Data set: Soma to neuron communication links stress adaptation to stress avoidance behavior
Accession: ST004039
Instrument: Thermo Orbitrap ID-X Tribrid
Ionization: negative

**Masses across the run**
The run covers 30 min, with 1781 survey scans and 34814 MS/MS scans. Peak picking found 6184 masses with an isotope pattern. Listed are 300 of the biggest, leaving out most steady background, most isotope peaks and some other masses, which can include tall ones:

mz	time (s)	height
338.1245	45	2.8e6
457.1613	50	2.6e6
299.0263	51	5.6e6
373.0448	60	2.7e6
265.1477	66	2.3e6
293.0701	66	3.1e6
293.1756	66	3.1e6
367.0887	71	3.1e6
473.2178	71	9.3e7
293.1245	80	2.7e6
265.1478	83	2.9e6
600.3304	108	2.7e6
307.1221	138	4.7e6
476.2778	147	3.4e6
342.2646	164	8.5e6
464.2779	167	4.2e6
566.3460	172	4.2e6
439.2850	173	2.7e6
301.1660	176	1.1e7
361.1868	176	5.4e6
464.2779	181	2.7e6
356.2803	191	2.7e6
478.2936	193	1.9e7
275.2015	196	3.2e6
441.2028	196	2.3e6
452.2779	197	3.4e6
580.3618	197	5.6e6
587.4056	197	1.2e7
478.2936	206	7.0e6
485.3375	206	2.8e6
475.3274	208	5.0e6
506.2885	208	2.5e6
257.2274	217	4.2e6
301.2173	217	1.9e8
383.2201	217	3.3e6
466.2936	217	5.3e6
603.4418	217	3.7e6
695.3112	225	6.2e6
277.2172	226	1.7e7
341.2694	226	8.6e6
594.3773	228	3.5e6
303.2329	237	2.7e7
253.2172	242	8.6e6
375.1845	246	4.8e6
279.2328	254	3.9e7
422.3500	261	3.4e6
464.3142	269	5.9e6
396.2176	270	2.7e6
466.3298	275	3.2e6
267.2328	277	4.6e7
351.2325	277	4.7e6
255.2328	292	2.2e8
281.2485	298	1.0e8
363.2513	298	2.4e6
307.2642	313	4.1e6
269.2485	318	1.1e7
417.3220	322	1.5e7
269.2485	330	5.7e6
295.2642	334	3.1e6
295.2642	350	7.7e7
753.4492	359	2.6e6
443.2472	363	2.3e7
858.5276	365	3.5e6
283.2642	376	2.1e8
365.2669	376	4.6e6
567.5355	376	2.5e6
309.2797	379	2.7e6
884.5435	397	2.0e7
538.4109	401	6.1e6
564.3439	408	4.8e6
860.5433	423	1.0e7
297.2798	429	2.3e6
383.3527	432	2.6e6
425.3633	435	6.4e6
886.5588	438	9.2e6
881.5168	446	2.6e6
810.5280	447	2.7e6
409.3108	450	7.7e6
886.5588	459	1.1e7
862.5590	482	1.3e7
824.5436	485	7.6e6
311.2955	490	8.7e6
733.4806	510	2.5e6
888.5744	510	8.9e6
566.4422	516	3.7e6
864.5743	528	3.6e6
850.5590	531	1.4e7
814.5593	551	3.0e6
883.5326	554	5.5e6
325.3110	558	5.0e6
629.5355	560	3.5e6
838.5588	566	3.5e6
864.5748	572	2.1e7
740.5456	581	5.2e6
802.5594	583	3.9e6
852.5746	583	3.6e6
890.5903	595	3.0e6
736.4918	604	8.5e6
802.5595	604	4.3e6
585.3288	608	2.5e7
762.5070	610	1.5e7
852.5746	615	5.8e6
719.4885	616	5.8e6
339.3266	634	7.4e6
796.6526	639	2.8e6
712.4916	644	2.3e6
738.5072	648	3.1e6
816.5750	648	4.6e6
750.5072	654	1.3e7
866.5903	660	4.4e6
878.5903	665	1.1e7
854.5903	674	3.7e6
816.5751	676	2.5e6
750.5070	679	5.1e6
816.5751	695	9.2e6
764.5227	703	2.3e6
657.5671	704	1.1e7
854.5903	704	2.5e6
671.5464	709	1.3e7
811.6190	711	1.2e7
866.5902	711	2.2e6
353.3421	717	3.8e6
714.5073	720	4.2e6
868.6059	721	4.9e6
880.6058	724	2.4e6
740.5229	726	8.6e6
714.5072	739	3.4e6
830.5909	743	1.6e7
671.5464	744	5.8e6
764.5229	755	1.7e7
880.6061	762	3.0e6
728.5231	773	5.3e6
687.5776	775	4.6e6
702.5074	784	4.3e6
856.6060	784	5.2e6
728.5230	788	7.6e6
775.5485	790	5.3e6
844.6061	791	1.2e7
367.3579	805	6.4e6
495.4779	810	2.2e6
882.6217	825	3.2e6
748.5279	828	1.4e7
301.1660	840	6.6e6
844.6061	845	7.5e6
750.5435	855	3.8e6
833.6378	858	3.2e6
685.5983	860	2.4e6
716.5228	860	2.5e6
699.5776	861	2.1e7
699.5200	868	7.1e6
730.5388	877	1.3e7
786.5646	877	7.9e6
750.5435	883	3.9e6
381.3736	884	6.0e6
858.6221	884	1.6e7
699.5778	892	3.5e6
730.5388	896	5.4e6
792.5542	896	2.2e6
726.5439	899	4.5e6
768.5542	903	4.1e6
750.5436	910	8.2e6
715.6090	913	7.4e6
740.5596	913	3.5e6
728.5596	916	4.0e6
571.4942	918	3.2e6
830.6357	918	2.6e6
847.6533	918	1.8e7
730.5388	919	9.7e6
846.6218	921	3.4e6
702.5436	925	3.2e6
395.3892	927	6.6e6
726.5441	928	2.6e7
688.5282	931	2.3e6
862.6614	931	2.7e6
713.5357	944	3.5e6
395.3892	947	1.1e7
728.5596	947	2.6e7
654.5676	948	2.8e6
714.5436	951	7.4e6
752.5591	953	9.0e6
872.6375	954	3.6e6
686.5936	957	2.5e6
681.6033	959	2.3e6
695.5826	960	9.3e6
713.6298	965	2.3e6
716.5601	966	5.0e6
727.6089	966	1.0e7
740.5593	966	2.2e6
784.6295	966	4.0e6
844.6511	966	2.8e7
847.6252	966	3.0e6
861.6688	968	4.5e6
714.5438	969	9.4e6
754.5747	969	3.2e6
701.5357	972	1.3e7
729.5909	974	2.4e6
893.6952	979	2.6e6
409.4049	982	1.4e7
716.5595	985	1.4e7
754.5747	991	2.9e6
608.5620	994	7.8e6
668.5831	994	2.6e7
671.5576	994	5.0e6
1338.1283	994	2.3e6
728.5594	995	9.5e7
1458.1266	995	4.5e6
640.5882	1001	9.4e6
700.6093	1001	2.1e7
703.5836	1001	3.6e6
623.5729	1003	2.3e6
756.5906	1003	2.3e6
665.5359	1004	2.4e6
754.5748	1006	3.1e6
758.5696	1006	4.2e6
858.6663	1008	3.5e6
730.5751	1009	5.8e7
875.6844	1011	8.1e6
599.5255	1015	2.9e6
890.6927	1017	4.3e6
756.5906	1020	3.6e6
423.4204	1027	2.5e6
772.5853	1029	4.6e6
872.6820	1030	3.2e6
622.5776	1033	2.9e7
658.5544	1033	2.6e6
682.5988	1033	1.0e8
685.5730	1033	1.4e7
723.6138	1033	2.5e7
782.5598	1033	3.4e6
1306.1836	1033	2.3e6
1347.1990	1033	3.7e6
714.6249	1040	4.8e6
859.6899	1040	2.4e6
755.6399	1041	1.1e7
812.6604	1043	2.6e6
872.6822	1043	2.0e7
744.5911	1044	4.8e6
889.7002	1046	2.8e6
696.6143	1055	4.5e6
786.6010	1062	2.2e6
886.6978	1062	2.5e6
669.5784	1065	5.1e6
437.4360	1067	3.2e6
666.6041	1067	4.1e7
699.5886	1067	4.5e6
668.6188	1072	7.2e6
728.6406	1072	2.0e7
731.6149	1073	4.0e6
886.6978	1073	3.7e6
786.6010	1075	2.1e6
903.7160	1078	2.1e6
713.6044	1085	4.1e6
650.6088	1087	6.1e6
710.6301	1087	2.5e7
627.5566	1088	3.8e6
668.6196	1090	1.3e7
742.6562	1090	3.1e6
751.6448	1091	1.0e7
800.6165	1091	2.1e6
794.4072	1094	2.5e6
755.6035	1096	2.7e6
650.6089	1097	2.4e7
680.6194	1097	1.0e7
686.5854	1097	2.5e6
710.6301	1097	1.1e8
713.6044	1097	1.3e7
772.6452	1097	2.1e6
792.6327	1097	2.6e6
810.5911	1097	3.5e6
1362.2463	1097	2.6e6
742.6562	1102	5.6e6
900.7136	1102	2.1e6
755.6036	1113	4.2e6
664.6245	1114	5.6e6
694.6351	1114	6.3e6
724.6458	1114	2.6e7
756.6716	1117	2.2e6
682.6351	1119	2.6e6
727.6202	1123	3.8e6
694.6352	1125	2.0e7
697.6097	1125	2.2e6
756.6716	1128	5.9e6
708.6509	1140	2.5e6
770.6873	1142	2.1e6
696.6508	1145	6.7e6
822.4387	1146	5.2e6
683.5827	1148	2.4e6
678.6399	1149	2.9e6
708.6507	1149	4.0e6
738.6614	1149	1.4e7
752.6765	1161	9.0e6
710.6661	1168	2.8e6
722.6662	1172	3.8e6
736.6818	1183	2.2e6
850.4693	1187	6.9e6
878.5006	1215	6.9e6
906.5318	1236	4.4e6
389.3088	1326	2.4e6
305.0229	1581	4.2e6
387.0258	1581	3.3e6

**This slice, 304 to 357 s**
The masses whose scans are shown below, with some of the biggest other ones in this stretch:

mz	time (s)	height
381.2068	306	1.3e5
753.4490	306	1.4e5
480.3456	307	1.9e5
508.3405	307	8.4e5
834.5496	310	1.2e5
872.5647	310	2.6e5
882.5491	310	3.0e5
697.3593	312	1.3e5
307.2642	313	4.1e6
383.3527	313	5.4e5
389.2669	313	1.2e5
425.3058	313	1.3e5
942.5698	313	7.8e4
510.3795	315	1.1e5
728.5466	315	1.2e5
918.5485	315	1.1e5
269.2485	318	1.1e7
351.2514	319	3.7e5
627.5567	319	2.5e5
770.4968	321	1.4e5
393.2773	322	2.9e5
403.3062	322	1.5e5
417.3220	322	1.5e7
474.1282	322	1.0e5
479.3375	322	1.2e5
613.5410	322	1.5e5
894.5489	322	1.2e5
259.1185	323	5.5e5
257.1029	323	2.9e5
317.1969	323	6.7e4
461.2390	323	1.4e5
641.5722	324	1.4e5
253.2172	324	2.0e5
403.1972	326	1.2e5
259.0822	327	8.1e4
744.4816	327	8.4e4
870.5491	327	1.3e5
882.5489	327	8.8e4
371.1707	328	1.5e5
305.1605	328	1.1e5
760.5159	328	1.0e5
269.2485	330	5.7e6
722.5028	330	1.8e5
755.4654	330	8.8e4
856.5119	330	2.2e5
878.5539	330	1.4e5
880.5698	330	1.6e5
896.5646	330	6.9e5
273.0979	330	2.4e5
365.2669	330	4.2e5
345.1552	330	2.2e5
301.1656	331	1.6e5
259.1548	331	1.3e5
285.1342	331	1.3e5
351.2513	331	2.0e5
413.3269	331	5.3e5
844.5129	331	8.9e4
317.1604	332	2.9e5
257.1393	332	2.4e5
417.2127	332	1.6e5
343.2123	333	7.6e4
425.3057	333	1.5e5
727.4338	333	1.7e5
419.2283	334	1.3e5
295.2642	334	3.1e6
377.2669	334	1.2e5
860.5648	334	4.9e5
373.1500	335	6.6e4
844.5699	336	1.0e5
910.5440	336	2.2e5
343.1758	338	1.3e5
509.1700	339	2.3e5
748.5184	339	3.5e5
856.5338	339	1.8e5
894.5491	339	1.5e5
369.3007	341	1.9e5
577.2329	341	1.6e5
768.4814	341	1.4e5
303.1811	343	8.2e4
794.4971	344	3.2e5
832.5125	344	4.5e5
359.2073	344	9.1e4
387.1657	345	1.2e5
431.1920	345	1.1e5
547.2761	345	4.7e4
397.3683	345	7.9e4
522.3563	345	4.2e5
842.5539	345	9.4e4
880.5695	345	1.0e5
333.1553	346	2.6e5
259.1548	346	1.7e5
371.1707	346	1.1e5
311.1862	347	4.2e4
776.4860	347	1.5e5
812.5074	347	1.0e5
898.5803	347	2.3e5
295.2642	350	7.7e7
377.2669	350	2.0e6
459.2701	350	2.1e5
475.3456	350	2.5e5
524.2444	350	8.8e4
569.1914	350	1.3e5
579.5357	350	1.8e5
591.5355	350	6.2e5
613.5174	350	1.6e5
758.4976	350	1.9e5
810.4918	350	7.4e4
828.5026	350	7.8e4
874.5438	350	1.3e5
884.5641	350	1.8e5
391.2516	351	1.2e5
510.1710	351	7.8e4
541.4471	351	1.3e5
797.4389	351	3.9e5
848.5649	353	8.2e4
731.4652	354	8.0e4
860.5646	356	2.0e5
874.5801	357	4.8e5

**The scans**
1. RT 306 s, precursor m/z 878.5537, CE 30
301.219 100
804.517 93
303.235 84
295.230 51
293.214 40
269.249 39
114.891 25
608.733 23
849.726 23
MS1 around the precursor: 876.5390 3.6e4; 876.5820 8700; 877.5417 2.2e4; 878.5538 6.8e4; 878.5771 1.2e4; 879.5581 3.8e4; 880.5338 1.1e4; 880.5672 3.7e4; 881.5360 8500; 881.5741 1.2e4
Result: Ion formula C48H81NO11P-; adduct and structure open.

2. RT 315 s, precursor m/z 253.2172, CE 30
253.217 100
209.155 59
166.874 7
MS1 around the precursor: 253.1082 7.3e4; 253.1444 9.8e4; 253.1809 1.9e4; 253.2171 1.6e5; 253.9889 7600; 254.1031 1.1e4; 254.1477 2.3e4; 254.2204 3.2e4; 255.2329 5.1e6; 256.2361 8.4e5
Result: Ion formula C16H29O2-; adduct and structure open. A better scan would help confirm this. The spectrum may be mixed.
Annotated peaks:
209.155 = C13H21O2-
253.217 = C16H29O2- (precursor)

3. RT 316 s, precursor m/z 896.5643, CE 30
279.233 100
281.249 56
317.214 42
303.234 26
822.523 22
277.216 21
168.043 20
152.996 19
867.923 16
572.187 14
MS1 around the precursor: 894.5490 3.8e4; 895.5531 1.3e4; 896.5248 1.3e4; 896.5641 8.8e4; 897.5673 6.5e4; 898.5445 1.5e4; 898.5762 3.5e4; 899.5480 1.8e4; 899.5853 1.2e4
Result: Tentative composition C48H83NO12P-. A better scan would help confirm this.
Annotated peaks:
152.996 = C3H6O5P-
168.043 = C4H11NO4P-
279.233 = C18H31O2-
281.249 = C18H33O2-
317.214 = C23H27N-•

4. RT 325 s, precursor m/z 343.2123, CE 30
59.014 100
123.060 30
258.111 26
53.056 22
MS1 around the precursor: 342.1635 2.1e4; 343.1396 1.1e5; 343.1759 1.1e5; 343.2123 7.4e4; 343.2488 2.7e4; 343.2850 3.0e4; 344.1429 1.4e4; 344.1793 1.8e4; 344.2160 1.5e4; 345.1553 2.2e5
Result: Ion formula C18H31O6-; adduct and structure open.
Annotated peaks:
59.014 = C2H3O2-
258.111 = C12H18O6-•

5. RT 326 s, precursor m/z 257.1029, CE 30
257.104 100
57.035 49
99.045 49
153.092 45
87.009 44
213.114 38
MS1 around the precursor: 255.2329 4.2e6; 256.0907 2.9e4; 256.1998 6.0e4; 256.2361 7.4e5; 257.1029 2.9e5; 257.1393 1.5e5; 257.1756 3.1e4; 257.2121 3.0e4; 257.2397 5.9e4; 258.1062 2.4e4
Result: Ion formula C12H17O6-; adduct and structure open.
Annotated peaks:
57.035 = C3H5O-
87.009 = C3H3O3-
99.045 = C5H7O2-
153.092 = C9H13O2-
213.114 = C11H17O4-
257.104 = C12H17O6- (precursor)

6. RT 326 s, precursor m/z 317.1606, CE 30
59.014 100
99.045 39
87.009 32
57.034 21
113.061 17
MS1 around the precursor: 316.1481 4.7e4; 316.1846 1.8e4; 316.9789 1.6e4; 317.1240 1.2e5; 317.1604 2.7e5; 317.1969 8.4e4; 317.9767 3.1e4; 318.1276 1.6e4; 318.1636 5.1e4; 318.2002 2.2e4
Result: Ion formula C15H25O7-; adduct and structure open.
Annotated peaks:
57.034 = C3H5O-
59.014 = C2H3O2-
87.009 = C3H3O3-
99.045 = C5H7O2-
113.061 = C6H9O2-

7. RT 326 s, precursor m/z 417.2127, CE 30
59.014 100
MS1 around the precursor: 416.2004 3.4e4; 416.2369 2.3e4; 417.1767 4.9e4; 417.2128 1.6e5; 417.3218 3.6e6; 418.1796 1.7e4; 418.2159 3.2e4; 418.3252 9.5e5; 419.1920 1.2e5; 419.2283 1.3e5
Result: Ion formula C20H33O9-; adduct and structure open.
Annotated peaks:
59.014 = C2H3O2-

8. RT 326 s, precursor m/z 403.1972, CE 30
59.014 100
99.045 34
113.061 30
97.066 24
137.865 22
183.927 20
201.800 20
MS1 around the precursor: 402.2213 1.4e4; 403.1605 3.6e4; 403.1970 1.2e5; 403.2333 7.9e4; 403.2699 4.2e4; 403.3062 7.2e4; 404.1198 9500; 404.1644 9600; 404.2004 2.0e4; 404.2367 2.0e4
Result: Ion formula C19H31O9-; adduct and structure open.
Annotated peaks:
59.014 = C2H3O2-
97.066 = C6H9O-
99.045 = C5H7O2-
113.061 = C6H9O2-

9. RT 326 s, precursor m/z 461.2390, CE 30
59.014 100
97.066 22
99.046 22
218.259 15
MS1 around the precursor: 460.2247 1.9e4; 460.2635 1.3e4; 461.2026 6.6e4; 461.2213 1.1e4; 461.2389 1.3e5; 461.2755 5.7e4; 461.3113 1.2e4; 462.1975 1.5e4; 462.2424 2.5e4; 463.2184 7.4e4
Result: Ion formula C22H37O10-; adduct and structure open.
Annotated peaks:
59.014 = C2H3O2-
97.066 = C6H9O-
99.046 = C5H7O2-

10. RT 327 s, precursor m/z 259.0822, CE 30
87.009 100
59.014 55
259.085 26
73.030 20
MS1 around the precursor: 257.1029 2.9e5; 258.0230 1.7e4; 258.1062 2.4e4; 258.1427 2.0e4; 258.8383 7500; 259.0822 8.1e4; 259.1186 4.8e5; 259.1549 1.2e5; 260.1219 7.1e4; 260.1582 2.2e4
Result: Ion formula C11H15O7-; adduct and structure open.
Annotated peaks:
59.014 = C2H3O2-
73.030 = C3H5O2-
87.009 = C3H3O3-
259.085 = C11H15O7- (precursor)

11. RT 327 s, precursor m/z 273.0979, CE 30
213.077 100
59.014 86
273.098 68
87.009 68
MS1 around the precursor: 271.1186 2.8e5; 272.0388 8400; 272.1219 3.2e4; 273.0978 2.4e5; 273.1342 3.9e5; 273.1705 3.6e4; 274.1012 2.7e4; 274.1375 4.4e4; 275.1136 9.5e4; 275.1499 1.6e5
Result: Ion formula C12H17O7-; adduct and structure open.
Annotated peaks:
59.014 = C2H3O2-
87.009 = C3H3O3-
213.077 = C10H13O5-
273.098 = C12H17O7- (precursor)

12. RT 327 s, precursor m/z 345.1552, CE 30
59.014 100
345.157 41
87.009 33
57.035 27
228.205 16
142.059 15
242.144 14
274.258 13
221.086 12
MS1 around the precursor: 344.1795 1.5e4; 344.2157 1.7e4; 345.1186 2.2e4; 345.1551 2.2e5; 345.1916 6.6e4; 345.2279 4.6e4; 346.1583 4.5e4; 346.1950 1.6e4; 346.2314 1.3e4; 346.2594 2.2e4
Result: Ion formula C16H25O8-; adduct and structure open.
Annotated peaks:
57.035 = C3H5O-
59.014 = C2H3O2-
87.009 = C3H3O3-
345.157 = C16H25O8- (precursor)

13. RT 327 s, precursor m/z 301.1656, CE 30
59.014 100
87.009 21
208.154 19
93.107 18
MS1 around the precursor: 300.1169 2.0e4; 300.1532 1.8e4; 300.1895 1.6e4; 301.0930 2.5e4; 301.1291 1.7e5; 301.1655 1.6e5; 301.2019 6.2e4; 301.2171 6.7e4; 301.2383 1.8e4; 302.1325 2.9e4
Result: Ion formula C15H25O6-; adduct and structure open.
Annotated peaks:
59.014 = C2H3O2-
87.009 = C3H3O3-

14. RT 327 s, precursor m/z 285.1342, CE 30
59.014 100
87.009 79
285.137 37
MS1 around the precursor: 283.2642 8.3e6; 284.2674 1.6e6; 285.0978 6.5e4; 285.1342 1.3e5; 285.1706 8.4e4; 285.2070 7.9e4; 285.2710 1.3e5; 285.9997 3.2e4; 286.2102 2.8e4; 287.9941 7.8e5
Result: Ion formula C14H21O6-; adduct and structure open.
Annotated peaks:
59.014 = C2H3O2-
87.009 = C3H3O3-
285.137 = C14H21O6- (precursor)

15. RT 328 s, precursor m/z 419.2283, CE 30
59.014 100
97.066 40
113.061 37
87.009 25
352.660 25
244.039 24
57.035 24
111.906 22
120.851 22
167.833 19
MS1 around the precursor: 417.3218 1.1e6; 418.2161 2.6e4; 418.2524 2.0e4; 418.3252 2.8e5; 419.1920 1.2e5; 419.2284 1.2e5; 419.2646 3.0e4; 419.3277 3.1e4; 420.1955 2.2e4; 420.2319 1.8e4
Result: Ion formula C20H35O9-; adduct and structure open.
Annotated peaks:
57.035 = C3H5O-
59.014 = C2H3O2-
87.009 = C3H3O3-
97.066 = C6H9O-
113.061 = C6H9O2-

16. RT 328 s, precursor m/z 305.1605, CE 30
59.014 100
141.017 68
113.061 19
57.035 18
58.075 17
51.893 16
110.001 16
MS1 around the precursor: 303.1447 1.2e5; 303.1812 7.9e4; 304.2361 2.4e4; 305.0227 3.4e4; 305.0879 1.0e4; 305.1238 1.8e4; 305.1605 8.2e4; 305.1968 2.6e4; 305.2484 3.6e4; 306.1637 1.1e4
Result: Ion formula C14H25O7-; adduct and structure open. This ion alone may not settle the call.
Annotated peaks:
57.035 = C3H5O-
59.014 = C2H3O2-
113.061 = C6H9O2-

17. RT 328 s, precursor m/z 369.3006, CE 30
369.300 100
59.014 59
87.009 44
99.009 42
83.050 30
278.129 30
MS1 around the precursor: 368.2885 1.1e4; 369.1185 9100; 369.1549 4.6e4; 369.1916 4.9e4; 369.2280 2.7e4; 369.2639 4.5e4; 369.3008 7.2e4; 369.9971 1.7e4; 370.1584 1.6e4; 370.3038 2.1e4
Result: Ion formula C22H41O4-; adduct and structure open.
Annotated peaks:
59.014 = C2H3O2-
83.050 = C5H7O-
87.009 = C3H3O3-
99.009 = C4H3O3-
369.300 = C22H41O4- (precursor)

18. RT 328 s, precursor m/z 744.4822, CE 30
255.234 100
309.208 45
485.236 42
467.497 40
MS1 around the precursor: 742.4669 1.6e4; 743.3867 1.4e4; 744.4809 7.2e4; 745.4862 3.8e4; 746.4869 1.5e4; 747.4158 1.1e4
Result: Ion formula C39H71NO10P-; adduct and structure open. A better scan would help confirm this.

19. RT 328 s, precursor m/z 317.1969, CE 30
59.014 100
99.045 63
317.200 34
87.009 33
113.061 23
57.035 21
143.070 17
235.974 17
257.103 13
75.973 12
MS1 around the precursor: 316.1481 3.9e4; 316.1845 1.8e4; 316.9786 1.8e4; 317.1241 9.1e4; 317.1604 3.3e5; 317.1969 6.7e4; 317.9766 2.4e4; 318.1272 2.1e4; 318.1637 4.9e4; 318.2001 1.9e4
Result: Ion formula C16H29O6-; adduct and structure open.
Annotated peaks:
57.035 = C3H5O-
59.014 = C2H3O2-
87.009 = C3H3O3-
99.045 = C5H7O2-
113.061 = C6H9O2-
143.070 = C7H11O3-
317.200 = C16H29O6- (precursor)

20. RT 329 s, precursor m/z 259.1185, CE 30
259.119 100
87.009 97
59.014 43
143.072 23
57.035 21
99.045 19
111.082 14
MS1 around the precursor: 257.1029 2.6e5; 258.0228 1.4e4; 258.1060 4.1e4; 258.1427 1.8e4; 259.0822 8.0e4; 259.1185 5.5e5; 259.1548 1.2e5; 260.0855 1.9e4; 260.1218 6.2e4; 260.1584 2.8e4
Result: Ion formula C12H19O6-; adduct and structure open.
Annotated peaks:
57.035 = C3H5O-
59.014 = C2H3O2-
87.009 = C3H3O3-
99.045 = C5H7O2-
111.082 = C7H11O-
143.072 = C7H11O3-
259.119 = C12H19O6- (precursor)

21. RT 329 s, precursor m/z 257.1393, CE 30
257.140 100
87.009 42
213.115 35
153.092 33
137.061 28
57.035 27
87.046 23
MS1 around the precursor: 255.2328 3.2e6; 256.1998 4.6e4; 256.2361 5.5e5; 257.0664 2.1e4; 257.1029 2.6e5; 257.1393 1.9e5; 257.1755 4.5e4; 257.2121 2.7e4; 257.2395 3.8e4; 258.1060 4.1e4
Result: Ion formula C13H21O5-; adduct and structure open.
Annotated peaks:
57.035 = C3H5O-
87.009 = C3H3O3-
87.046 = C4H7O2-
137.061 = C8H9O2-
153.092 = C9H13O2-
257.140 = C13H21O5- (precursor)

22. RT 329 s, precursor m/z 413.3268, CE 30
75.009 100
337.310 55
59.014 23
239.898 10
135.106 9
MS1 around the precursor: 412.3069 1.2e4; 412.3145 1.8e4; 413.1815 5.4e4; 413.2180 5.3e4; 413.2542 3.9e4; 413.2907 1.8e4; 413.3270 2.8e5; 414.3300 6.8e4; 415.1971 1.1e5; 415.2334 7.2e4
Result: Tentative composition C24H45O5-.
Annotated peaks:
59.014 = C2H3O2-
75.009 = C2H3O3-
337.310 = C22H41O2-

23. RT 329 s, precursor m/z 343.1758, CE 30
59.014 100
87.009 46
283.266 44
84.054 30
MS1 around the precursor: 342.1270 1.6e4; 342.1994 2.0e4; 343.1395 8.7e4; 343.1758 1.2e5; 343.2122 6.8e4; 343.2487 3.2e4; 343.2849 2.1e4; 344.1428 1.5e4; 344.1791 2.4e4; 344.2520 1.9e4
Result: Ion formula C17H27O7-; adduct and structure open.
Annotated peaks:
59.014 = C2H3O2-
87.009 = C3H3O3-

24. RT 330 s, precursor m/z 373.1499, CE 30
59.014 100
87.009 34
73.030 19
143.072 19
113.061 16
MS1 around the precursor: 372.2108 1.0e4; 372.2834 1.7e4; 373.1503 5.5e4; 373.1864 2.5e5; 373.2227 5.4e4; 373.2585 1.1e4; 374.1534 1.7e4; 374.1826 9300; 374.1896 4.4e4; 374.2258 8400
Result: Ion formula C17H25O9-; adduct and structure open.
Annotated peaks:
59.014 = C2H3O2-
73.030 = C3H5O2-
87.009 = C3H3O3-
113.061 = C6H9O2-

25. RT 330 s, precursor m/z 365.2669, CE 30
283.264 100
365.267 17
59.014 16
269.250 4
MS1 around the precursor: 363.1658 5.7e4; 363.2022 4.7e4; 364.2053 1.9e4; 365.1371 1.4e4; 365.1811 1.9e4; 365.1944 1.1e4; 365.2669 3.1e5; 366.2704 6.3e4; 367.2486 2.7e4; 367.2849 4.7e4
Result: Ion formula C20H38NaO4-; adduct and structure open. This ion alone may not settle the call.
Annotated peaks:
59.014 = C2H3O2-
283.264 = C18H35O2-
365.267 = C20H38NaO4- (precursor)

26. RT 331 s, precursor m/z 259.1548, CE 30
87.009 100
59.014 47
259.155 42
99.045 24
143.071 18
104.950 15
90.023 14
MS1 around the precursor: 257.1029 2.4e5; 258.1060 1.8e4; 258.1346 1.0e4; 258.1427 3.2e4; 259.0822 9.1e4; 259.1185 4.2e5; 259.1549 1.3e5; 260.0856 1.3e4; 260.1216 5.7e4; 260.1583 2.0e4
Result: Ion formula C13H23O5-; adduct and structure open.
Annotated peaks:
59.014 = C2H3O2-
87.009 = C3H3O3-
99.045 = C5H7O2-
143.071 = C7H11O3-
259.155 = C13H23O5- (precursor)

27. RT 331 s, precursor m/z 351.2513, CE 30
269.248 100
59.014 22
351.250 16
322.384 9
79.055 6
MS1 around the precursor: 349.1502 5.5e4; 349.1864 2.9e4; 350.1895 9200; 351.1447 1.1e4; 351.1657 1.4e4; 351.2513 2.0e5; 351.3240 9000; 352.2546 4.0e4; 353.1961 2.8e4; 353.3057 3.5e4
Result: Ion formula C19H36NaO4-; adduct and structure open. This ion alone may not settle the call.
Annotated peaks:
59.014 = C2H3O2-
79.055 = C6H7-
269.248 = C17H33O2-
351.250 = C19H36NaO4- (precursor)

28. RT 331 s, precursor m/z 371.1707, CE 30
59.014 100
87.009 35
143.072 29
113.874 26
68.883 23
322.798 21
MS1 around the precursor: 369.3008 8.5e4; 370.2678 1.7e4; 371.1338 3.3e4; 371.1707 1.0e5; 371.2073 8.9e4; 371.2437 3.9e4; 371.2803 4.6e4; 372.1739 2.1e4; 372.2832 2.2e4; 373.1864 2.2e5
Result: Ion formula C18H27O8-; adduct and structure open.
Annotated peaks:
59.014 = C2H3O2-
87.009 = C3H3O3-
143.072 = C7H11O3-

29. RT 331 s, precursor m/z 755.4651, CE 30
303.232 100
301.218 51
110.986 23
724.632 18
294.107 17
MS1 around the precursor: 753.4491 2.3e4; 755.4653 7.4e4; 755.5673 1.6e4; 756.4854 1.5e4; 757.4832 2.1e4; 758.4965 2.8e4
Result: Tentative composition C44H68O8P-.

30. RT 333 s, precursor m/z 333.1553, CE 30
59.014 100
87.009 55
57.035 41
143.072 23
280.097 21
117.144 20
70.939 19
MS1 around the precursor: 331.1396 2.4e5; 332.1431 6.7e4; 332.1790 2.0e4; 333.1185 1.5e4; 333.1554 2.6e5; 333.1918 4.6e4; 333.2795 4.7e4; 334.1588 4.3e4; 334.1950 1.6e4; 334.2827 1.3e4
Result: Ion formula C15H25O8-; adduct and structure open. A better scan would help confirm this.
Annotated peaks:
57.035 = C3H5O-
59.014 = C2H3O2-
87.009 = C3H3O3-
143.072 = C7H11O3-

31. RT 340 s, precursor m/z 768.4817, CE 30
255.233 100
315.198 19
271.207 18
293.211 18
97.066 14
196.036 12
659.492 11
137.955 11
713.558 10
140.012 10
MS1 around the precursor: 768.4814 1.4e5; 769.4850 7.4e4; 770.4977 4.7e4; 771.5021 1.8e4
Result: Likely formula C41H72NO10P ([M-H]-, ion C41H71NO10P-). Likely class: Glycerophospholipids.
Chance of each structure for C41H72NO10P [M-H]-:
CCCCCCCCCCCCCCCC(=O)OCC(COP(=O)(O)OCCN)OC(=O)CCCC=CCC1C=CC(=O)C1C=CC(O)CCCCC 0.19
none of these 0.81
Annotated peaks:
97.066 = C6H9O-
140.012 = C2H7NO4P-
255.233 = C16H31O2-
271.207 = C19H27O-
315.198 = C23H25N-•

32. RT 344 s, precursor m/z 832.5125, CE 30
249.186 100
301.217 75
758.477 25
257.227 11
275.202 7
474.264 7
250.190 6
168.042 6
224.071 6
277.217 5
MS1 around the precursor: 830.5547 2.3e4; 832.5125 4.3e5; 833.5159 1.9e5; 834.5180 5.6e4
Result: PC 16:3_20:5, C44H72NO8P, [M+CH3COO]-; phosphatidylcholine by its class-specific fragments.
Annotated peaks:
168.042 = C4H11NO4P-
224.071 = C14H10NO2-
249.186 = C16H25O2-
257.227 = C19H29-
275.202 = C18H27O2-
277.217 = C18H29O2-
301.217 = C20H29O2-
474.264 = C23H41NO7P-
758.477 = C43H69NO8P-

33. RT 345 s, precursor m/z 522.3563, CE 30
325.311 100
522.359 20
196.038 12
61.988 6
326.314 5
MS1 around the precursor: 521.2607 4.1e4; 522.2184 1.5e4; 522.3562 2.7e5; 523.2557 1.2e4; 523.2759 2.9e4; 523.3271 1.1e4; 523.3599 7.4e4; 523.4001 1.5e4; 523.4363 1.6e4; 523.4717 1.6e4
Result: Lipid: LPE 21:0 (C26H54NO7P, [M-H]-). The spectrum gives chain length, not branching or attachment site.
Annotated peaks:
196.038 = C5H11NO5P-
325.311 = C21H41O2-
522.359 = C26H53NO7P- (precursor)

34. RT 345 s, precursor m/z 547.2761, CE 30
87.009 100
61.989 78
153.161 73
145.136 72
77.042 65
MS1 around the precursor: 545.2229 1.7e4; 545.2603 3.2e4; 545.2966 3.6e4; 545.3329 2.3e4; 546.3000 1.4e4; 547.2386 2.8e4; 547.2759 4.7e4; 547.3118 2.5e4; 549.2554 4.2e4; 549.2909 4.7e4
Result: Tentative composition C26H43O12-. This ion alone may not settle the call. Much of the strong signal is not assigned to this ion. The spectrum may be mixed.

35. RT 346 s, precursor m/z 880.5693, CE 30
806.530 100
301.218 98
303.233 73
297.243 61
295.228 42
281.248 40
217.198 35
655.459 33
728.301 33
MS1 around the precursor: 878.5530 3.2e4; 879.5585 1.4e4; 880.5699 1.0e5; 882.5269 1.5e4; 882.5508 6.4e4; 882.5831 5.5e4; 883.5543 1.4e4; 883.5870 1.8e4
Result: Ion formula C48H83NO11P-; adduct and structure open. Likely class: Glycerophospholipids.
Annotated peaks:
281.248 = C18H33O2-
295.228 = C18H31O3-
297.243 = C18H33O3-
301.218 = C20H29O2-
303.233 = C20H31O2-
655.459 = C40H63O7-

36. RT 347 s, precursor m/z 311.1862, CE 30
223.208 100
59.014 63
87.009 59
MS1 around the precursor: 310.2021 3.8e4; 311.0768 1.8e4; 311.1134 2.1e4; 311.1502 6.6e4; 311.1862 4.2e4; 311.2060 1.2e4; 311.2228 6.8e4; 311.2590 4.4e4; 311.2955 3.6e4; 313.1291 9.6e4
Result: Ion formula C17H27O5-; adduct and structure open.
Annotated peaks:
59.014 = C2H3O2-
87.009 = C3H3O3-
223.208 = C15H27O-

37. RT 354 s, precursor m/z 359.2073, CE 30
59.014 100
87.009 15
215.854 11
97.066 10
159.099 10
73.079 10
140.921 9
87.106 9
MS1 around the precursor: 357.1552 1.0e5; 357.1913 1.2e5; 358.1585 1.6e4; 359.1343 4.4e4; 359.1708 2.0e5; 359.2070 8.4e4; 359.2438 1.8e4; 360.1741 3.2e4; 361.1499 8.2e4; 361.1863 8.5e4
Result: Ion formula C18H31O7-; adduct and structure open.
Annotated peaks:
59.014 = C2H3O2-
87.009 = C3H3O3-
97.066 = C6H9O-

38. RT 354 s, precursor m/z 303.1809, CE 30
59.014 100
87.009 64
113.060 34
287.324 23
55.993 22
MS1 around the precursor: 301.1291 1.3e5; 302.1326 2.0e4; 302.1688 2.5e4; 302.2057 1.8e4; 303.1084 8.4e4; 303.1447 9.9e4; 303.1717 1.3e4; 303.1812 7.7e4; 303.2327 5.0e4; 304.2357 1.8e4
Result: Ion formula C15H27O6-; adduct and structure open.
Annotated peaks:
59.014 = C2H3O2-
87.009 = C3H3O3-
113.060 = C6H9O2-

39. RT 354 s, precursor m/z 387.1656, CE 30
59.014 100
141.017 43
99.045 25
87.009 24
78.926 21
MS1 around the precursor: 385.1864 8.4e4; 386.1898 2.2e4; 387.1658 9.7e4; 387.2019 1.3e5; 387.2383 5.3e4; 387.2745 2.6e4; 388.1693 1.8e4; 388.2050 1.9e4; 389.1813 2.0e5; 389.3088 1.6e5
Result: Ion formula C18H27O9-; adduct and structure open.
Annotated peaks:
59.014 = C2H3O2-
87.009 = C3H3O3-
99.045 = C5H7O2-

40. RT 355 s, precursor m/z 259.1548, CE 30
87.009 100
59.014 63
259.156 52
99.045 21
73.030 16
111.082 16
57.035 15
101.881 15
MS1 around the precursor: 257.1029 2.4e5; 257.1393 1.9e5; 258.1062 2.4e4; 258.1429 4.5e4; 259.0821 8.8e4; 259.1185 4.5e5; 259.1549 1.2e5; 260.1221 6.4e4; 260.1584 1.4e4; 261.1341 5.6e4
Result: Ion formula C13H23O5-; adduct and structure open.
Annotated peaks:
57.035 = C3H5O-
59.014 = C2H3O2-
73.030 = C3H5O2-
87.009 = C3H3O3-
99.045 = C5H7O2-
111.082 = C7H11O-
259.156 = C13H23O5- (precursor)

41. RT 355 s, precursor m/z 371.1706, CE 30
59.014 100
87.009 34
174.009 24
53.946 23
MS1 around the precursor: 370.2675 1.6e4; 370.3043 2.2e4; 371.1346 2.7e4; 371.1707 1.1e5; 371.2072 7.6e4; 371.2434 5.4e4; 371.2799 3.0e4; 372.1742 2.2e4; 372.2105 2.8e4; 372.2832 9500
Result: Ion formula C18H27O8-; adduct and structure open.
Annotated peaks:
59.014 = C2H3O2-
87.009 = C3H3O3-

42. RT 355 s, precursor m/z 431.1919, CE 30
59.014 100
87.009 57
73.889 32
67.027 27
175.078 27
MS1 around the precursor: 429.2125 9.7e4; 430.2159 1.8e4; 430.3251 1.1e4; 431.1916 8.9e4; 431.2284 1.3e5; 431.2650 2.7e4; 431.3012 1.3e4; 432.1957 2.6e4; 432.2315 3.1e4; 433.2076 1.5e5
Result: Tentative composition C20H31O10-. The spectrum may be mixed.
Annotated peaks:
59.014 = C2H3O2-
87.009 = C3H3O3-

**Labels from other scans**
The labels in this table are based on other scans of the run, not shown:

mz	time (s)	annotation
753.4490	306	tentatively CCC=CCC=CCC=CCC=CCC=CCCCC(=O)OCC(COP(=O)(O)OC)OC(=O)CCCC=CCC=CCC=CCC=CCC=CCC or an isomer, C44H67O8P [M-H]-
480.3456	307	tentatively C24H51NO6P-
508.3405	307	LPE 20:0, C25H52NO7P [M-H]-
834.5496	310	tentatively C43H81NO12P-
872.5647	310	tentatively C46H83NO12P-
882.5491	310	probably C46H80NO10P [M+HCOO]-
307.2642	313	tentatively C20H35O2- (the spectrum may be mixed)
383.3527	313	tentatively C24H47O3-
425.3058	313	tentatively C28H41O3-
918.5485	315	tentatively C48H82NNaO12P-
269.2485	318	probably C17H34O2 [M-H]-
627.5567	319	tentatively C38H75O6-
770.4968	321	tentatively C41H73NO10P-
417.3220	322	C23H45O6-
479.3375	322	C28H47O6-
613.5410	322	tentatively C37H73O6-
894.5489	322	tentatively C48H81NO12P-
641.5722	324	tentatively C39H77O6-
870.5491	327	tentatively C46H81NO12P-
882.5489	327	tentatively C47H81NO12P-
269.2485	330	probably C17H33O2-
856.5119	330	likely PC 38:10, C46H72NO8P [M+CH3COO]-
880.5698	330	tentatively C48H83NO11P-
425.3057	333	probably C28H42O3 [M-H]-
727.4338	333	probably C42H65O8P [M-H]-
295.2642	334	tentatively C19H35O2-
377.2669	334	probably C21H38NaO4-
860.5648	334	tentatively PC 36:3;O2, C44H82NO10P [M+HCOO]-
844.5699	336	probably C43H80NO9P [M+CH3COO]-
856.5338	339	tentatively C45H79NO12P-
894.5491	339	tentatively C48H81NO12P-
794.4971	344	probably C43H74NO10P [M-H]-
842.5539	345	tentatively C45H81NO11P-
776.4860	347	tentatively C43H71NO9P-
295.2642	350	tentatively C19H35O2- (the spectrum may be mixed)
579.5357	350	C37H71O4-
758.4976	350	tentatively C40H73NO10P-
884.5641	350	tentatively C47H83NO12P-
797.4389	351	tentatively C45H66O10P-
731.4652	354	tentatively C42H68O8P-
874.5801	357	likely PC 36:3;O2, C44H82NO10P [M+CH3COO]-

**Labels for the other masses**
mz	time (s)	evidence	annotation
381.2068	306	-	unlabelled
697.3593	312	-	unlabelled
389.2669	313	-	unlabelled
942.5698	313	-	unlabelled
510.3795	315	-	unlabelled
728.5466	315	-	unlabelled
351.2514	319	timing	probably [M-H+CH3COONa]- of the molecule that gives 269.2485 (C17H34O2)
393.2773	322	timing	probably [M+Cl]- of the molecule that gives 417.3220 (C21H42O4)
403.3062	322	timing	probably [M+HCOO]- of the molecule that gives 417.3220 (C21H42O4)
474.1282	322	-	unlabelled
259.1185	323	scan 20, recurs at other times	C12H19O6- (perhaps background, or a peak's tail)
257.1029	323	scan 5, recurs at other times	C12H17O6- (perhaps background, or a peak's tail)
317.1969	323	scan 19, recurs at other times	C16H29O6- (perhaps background, or a peak's tail)
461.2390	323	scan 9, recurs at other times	C22H37O10- (perhaps background, or a peak's tail)
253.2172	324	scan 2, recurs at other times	probably C16H29O2- (the spectrum may be mixed) (perhaps background, or a peak's tail)
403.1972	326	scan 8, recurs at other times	C19H31O9- (perhaps background, or a peak's tail)
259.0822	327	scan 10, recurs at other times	C11H15O7- (perhaps background, or a peak's tail)
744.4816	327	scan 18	probably C39H71NO10P-
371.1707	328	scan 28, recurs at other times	C18H27O8- (perhaps background, or a peak's tail)
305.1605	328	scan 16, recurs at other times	probably C14H25O7- (perhaps background, or a peak's tail)
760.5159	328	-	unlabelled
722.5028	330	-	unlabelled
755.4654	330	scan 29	tentatively C44H68O8P-
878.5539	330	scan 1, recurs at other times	probably C48H81NO11P- (perhaps background, or a peak's tail)
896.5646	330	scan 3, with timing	tentatively C48H83NO12P-, though it may just be [M-H+CH3COONa]- of the molecule that gives 860.5648 (tentatively PC 36:3;O2)
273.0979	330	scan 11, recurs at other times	C12H17O7- (perhaps background, or a peak's tail)
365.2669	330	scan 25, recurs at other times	probably C20H38NaO4- (perhaps background, or a peak's tail)
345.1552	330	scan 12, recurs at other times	C16H25O8- (perhaps background, or a peak's tail)
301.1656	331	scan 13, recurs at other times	C15H25O6- (perhaps background, or a peak's tail)
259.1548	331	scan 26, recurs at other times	C13H23O5- (perhaps background, or a peak's tail)
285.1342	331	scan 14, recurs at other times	C14H21O6- (perhaps background, or a peak's tail)
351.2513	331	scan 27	probably C19H36NaO4-
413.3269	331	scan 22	tentatively C24H45O5-
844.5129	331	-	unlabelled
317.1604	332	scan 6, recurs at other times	C15H25O7- (perhaps background, or a peak's tail)
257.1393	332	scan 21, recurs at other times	C13H21O5- (perhaps background, or a peak's tail)
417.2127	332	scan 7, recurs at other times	C20H33O9- (perhaps background, or a peak's tail)
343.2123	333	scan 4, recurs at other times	C18H31O6- (perhaps background, or a peak's tail)
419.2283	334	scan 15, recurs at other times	C20H35O9- (perhaps background, or a peak's tail)
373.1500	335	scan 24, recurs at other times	C17H25O9- (perhaps background, or a peak's tail)
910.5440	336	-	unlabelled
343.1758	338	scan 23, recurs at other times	C17H27O7- (perhaps background, or a peak's tail)
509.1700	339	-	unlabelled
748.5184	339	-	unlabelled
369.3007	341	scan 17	C22H41O4-
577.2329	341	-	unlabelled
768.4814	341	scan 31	probably C41H72NO10P [M-H]-
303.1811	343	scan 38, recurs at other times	C15H27O6- (perhaps background, or a peak's tail)
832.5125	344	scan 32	PC 16:3_20:5, C44H72NO8P [M+CH3COO]-
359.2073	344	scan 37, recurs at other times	C18H31O7- (perhaps background, or a peak's tail)
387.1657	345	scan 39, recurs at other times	C18H27O9- (perhaps background, or a peak's tail)
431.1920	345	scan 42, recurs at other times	tentatively C20H31O10- (the spectrum may be mixed) (perhaps background, or a peak's tail)
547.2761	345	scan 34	tentatively C26H43O12- (the spectrum may be mixed)
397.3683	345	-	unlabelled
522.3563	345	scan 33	LPE 21:0, C26H54NO7P [M-H]-
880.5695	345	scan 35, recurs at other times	C48H83NO11P- (perhaps background, or a peak's tail)
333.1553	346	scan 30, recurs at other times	probably C15H25O8- (perhaps background, or a peak's tail)
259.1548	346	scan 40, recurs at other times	C13H23O5- (perhaps background, or a peak's tail)
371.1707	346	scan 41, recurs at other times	C18H27O8- (perhaps background, or a peak's tail)
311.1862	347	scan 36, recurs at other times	C17H27O5- (perhaps background, or a peak's tail)
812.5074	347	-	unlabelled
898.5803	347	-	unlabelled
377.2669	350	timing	probably [M-H+CH3COONa]- of the molecule that gives 295.2642 (tentatively C19H36O2)
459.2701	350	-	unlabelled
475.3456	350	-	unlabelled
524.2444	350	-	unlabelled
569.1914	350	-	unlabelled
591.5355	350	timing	probably [2M-H]- of the molecule that gives 295.2642 (tentatively C19H36O2)
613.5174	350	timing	probably [2M+Na-2H]- of the molecule that gives 295.2642 (tentatively C19H36O2)
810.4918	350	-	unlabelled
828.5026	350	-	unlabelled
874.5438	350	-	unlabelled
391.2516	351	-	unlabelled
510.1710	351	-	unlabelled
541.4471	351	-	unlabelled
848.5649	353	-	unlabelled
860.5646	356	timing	probably [M+HCOO]- of the molecule that gives 874.5801 (likely PC 36:3;O2)

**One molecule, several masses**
- At 318 s, 2 masses probably come from one molecule, C17H34O2: 269.2485 [M-H]- and 351.2514 [M-H+CH3COONa]-.
- At 322 s, 3 masses probably come from one molecule, C21H42O4: 417.3220 [M+CH3COO]-, 403.3062 [M+HCOO]- and 393.2773 [M+Cl]-.
- At 350 s, 4 masses probably come from one molecule, C19H36O2: 295.2642 [M-H]-, 377.2669 [M-H+CH3COONa]-, 591.5355 [2M-H]- and 613.5174 [2M+Na-2H]-.
- At 357 s, 2 masses probably come from one molecule, likely PC 36:3;O2 (C44H82NO10P): 874.5801 [M+CH3COO]- and 860.5646 [M+HCOO]-.